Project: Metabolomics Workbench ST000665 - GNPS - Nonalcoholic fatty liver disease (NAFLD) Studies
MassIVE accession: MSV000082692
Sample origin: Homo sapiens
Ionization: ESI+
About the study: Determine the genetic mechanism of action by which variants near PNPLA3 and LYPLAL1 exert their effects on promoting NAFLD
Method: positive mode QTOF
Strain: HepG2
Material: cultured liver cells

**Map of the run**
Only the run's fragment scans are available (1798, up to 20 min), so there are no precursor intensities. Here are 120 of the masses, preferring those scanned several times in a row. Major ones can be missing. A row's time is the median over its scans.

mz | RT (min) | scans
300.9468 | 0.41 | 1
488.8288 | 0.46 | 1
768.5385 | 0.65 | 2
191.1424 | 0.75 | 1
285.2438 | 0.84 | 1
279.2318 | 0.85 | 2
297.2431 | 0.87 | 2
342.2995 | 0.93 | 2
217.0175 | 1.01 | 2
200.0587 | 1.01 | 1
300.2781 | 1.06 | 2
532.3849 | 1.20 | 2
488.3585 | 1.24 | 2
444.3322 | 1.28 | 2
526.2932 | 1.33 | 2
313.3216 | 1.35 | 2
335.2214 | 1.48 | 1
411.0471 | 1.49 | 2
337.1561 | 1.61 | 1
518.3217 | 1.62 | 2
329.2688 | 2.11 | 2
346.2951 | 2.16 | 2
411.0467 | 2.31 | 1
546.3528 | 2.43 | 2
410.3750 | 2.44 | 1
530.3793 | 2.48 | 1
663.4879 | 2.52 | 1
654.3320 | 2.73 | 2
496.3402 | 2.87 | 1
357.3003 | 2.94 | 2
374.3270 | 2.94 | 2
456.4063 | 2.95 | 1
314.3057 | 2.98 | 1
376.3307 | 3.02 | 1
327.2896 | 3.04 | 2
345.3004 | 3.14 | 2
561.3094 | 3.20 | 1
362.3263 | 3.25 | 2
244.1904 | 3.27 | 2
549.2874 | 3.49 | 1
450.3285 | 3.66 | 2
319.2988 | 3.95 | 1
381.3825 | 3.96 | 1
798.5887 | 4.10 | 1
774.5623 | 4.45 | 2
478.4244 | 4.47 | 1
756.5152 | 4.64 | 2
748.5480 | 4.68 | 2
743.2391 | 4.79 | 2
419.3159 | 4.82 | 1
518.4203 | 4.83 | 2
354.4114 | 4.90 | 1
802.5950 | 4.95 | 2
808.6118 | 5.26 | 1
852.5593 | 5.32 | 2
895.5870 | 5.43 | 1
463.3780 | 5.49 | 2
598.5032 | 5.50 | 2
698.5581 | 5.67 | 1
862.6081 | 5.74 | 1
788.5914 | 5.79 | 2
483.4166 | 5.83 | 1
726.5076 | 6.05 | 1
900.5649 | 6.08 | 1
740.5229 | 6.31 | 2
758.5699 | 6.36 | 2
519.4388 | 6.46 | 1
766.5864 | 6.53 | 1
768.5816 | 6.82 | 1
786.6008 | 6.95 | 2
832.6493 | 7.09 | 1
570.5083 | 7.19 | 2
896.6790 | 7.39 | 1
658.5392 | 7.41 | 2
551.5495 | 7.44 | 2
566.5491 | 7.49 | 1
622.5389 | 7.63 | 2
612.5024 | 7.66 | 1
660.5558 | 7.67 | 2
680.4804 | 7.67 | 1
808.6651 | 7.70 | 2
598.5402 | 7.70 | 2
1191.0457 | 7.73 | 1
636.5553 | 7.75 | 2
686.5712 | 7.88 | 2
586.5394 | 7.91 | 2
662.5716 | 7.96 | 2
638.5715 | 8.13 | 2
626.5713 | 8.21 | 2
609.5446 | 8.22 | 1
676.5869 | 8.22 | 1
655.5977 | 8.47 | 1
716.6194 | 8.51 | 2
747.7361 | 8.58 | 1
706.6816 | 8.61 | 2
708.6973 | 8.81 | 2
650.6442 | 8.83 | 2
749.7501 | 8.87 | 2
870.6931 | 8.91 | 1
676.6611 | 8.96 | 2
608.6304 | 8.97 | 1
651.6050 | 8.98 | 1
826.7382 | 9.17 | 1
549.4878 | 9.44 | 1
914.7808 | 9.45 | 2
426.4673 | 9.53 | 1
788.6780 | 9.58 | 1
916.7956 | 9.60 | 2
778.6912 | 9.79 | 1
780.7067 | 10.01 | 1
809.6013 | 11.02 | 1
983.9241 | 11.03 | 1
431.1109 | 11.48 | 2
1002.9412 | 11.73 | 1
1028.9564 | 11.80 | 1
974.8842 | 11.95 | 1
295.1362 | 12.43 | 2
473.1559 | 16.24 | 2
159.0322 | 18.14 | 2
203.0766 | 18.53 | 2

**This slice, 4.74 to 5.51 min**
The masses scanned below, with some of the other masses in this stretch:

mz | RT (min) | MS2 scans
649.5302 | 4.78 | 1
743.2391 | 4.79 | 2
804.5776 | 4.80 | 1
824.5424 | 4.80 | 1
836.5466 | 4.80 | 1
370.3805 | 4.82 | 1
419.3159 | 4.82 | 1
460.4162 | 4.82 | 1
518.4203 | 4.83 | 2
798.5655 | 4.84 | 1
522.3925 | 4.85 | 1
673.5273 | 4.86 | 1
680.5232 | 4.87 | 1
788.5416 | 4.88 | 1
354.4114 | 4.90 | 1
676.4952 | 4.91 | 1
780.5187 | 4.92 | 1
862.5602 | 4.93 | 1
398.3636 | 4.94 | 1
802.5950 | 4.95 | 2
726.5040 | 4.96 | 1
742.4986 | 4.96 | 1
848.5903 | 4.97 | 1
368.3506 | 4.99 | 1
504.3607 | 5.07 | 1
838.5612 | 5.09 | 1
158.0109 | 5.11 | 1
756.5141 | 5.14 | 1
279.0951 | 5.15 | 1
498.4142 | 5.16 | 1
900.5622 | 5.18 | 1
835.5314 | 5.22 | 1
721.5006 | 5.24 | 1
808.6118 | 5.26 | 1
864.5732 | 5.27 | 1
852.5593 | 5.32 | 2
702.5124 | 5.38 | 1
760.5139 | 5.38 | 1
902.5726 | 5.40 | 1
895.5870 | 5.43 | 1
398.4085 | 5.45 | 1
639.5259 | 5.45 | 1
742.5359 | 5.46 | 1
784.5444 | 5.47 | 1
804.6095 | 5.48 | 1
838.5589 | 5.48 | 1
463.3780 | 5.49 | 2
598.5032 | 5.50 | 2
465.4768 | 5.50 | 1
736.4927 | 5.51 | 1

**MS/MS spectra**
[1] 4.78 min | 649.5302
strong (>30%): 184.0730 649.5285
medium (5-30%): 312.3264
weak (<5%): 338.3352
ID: sphingomyelin; SM 30:0;O2; C35H73N2O6P; [M+H]+.
Peaks:
  649.5285 C35H74N2O6P+ precursor
  312.3264 C20H42NO+
  184.0730 C5H15NO4P+

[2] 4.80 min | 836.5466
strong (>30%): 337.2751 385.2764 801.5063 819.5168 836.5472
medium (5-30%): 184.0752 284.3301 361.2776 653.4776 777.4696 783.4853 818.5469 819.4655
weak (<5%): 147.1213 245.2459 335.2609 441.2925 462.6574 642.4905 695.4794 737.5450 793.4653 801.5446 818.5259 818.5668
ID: Ion formula C46H79NO10P+; adduct and structure open. (p = 0.99). Likely class: Glycerophospholipids.
Peaks:
  836.5472 C46H79NO10P+ precursor
  819.5168 C46H76O10P+ (loss of NH3)
  801.5063 C46H74O9P+ (loss of H2O + NH3)
  777.4696 C43H70O10P+ (loss of C3H9N)
  361.2776 C26H35N+•
  337.2751 C21H37O3+
  284.3301 C19H42N+
  184.0752 C12H10NO+

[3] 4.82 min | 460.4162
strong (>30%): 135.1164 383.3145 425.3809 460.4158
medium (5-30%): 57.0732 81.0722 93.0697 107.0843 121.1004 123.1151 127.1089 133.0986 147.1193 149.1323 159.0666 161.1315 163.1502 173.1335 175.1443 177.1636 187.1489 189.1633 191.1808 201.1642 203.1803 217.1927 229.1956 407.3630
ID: Ion C30H54NO2+, likely [M+NH4]+ of C30H50O2; structure open. (p = 0.93).
Peaks:
  460.4158 C30H54NO2+ precursor
  425.3809 C30H49O+ (loss of H2O + NH3)
  229.1956 C17H25+
  203.1803 C15H23+
  201.1642 C15H21+
  191.1808 C14H23+
  189.1633 C14H21+
  187.1489 C14H19+
  177.1636 C13H21+
  173.1335 C13H17+
  149.1323 C11H17+
  135.1164 C10H15+
  121.1004 C9H13+
  93.0697 C7H9+
Chance of each structure for C30H50O2 [M+NH4]+:
  diepoxysqualene, CC(=CCCC=C(C)CCC=C(C)CCC1OC1(C)C)CCC=C(C)CCC1OC1(C)C 15%
  alpha-Onocerin, C=C1CCC2C(C)(C)C(O)CCC2(C)C1CCC1C(=C)CCC2C(C)(C)C(O)CCC12C 6%
  Lup-20(29)-ene-2alpha,3beta-diol, C=C(C)C1CCC2(C)CCC3(C)C(CCC4C5(C)CC(O)C(O)C(C)(C)C5CCC43C)C12 4%
  29-Hydroxyfriedelan-3-one, CC1C(=O)CCC2C1(C)CCC1C2(C)CCC2(C)C3CC(C)(CO)CCC3(C)CCC12C 3%
  something else 72%

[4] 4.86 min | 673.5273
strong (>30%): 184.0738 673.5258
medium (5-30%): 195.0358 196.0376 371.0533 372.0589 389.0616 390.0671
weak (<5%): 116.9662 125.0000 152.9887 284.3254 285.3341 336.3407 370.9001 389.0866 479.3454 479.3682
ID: sphingomyelin; SM 32:2;O2; C37H73N2O6P; [M+H]+.
Peaks:
  673.5258 C37H74N2O6P+ precursor
  184.0738 C5H15NO4P+

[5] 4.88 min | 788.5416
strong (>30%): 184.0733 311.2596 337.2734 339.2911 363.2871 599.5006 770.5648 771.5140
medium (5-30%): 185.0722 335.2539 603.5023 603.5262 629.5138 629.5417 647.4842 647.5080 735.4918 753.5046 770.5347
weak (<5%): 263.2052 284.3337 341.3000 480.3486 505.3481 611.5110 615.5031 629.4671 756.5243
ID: Ion formula C42H79NO10P+; adduct and structure open. (p = 0.92). Likely class: Glycerophospholipids.
Peaks:
  771.5140 C42H76O10P+ (loss of NH3)
  770.5347 C42H77NO9P+ (loss of H2O)
  753.5046 C42H74O9P+ (loss of H2O + NH3)
  647.4842 C39H68O5P+
  629.5138 C40H69O5+
  599.5006 C39H67O4+
  339.2911 C21H39O3+
  337.2734 C21H37O3+
  311.2596 C19H35O3+
  184.0733 C5H15NO4P+

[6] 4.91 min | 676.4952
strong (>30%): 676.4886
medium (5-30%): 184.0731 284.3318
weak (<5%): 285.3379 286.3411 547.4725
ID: Ion C36H71NO8P+, likely [M+H]+ of C36H70NO8P; structure open. (p = 0.94).
Peaks:
  676.4886 C36H71NO8P+ precursor
  284.3318 C19H42N+
  184.0731 C5H15NO4P+

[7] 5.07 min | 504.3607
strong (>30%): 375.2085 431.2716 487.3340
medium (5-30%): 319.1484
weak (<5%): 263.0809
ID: Formula candidates: C29H50N3O2S+, score 0.15. Losses from the precursor: NH3 to 487.3340.

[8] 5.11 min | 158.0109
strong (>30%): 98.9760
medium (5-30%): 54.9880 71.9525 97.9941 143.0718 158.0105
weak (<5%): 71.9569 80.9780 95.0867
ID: Reads as inorganic or metal-containing ion. (p = 0.80)

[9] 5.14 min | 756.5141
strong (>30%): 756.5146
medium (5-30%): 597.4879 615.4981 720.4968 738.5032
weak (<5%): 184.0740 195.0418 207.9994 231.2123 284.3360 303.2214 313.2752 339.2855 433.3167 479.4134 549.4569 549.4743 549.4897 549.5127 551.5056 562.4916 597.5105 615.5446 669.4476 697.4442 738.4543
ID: Ion formula probably C41H75NO9P+. (p = 0.62).
Peaks:
  756.5146 C41H75NO9P+ precursor
  738.5032 C41H73NO8P+ (loss of H2O)
  720.4968 C41H71NO7P+ (loss of 2 H2O)
  669.4476 C37H66O8P+ (loss of C4H9NO)
  615.4981 C39H67O5+ (loss of C2H8NO4P)
  597.5105 C36H69O6+ (loss of C5H6NO3P)
  313.2752 C19H37O3+
  184.0740 C5H15NO4P+

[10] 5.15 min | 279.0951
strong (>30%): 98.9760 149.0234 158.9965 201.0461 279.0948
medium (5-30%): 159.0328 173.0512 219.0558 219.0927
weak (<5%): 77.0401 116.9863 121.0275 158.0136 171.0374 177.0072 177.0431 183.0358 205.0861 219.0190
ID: Ion formula C18H16OP+; adduct and structure open. Some main peaks are unassigned, so the spectrum may be mixed.

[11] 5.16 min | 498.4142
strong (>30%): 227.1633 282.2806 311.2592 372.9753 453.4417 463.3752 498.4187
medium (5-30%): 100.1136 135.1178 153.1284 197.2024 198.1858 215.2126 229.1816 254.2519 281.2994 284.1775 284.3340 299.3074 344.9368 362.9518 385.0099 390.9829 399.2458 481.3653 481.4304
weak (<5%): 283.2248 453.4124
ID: Ion formula probably C29H56NO5+.

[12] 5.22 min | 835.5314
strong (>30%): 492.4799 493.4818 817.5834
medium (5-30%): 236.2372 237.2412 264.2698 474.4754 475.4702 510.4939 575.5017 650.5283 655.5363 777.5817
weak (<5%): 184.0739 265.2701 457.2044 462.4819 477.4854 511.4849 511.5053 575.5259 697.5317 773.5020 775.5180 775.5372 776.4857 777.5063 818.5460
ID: Ion formula C43H80O13P+; adduct and structure open. Another ion of the same compound would help confirm this.

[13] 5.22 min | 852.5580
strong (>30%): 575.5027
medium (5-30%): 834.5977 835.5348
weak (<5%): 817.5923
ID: PI 34:2, C43H79O13P, [M+NH4]+; phosphatidylinositol by its class-specific fragments.
Peaks:
  835.5348 C43H80O13P+ (loss of NH3)
  575.5027 C37H67O4+

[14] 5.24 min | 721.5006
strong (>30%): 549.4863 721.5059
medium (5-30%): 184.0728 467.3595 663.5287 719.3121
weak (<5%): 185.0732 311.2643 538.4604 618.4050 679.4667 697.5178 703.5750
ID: Ion formula probably C38H74O10P+. (p = 0.68).
Peaks:
  721.5059 C38H74O10P+ precursor
  549.4863 C35H65O4+ (loss of C3H9O6P)

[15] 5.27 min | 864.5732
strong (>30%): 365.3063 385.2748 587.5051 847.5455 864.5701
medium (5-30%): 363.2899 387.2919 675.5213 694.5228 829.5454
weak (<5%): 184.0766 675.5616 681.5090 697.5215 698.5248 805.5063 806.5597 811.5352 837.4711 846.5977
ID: Ion formula probably C48H83NO10P+.
Peaks:
  864.5701 C48H83NO10P+ precursor
  847.5455 C48H80O10P+ (loss of NH3)
  805.5063 C45H74O10P+ (loss of C3H9N)
  675.5213 C41H71O7+ (loss of C7H12NO3P)
  587.5051 C38H67O4+
  385.2748 C25H37O3+
  365.3063 C23H41O3+
  363.2899 C23H39O3+

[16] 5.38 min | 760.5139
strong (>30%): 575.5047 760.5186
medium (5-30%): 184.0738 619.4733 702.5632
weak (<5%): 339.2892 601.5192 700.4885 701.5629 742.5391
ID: Fragments are those of a phosphatidylserine. Mass fits PS 34:2, C40H74NO10P, as [M+H]+.
Peaks:
  760.5186 C40H75NO10P+ precursor
  700.4885 C38H71NO8P+ (loss of C2H4O2)
  601.5192 C39H69O4+ (loss of CH6NO6P)
  575.5047 C37H67O4+ (loss of C3H8NO6P)

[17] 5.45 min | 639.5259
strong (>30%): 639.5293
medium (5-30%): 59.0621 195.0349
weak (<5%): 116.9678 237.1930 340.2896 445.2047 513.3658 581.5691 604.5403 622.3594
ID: Ion formula probably C37H71N2O6+. Another ion of the same compound would help confirm this.

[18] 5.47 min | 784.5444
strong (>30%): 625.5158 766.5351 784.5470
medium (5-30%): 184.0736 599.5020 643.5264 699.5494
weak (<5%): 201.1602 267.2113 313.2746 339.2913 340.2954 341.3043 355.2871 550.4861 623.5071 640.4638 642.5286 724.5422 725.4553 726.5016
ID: Ion formula probably C43H79NO9P+. (p = 0.87).
Peaks:
  784.5470 C43H79NO9P+ precursor
  766.5351 C43H77NO8P+ (loss of H2O)
  643.5264 C41H71O5+ (loss of C2H8NO4P)
  599.5020 C39H67O4+ (loss of C4H12NO5P)
  341.3043 C21H41O3+
  339.2913 C21H39O3+
  184.0736 C5H15NO4P+

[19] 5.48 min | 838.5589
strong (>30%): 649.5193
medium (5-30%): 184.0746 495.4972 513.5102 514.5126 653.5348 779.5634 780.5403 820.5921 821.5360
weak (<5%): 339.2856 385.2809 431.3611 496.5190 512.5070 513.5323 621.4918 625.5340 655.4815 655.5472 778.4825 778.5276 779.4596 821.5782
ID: [M+NH4]+ of PG 40:7, C46H77O10P (rule-based lipid annotation). Only the total of carbons and double bonds is known.
Peaks:
  821.5360 C46H78O10P+ (loss of NH3)
  653.5348 C39H73O7+ (loss of C7H8NO3P)

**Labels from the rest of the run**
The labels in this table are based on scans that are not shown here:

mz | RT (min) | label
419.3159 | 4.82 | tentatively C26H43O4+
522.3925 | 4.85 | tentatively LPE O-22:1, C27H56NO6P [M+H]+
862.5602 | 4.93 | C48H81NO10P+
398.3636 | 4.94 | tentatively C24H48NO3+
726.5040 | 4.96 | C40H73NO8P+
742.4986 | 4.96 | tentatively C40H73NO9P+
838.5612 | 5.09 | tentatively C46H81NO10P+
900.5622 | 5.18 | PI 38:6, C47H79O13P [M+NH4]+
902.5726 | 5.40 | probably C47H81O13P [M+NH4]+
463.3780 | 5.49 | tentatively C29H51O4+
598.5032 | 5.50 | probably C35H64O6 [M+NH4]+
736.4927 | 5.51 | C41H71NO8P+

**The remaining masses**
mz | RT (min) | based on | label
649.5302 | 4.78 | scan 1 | SM 30:0;O2, C35H73N2O6P [M+H]+
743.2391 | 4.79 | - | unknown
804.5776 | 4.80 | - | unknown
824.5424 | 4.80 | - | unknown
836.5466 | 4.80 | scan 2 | C46H79NO10P+
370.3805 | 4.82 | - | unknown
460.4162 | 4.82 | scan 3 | probably C30H50O2 [M+NH4]+
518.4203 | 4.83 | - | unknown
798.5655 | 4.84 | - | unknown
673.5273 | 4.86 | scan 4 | SM 32:2;O2, C37H73N2O6P [M+H]+
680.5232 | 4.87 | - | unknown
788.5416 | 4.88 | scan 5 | C42H79NO10P+
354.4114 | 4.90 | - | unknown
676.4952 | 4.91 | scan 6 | probably C36H70NO8P [M+H]+
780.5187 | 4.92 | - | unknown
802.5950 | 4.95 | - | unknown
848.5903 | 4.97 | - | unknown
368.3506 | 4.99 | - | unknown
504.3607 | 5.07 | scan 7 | unknown
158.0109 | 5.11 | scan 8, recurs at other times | probably an inorganic or metal-containing ion (perhaps background, or a peak's tail)
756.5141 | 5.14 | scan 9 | tentatively C41H75NO9P+
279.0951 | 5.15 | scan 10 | probably C18H16OP+ (the spectrum may be mixed)
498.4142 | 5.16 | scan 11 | tentatively C29H56NO5+
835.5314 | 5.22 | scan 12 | probably C43H80O13P+
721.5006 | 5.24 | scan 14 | tentatively C38H74O10P+
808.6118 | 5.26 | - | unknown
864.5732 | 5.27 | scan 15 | tentatively C48H83NO10P+
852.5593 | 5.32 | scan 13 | PI 34:2, C43H79O13P [M+NH4]+
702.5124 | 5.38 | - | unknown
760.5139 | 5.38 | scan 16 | PS 34:2, C40H74NO10P [M+H]+
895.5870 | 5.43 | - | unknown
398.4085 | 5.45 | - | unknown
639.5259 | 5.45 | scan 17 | tentatively C37H71N2O6+
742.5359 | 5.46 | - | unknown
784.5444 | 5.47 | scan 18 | tentatively C43H79NO9P+
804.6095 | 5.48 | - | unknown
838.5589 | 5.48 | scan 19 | PG 40:7 or its isomer BMP, C46H77O10P [M+NH4]+
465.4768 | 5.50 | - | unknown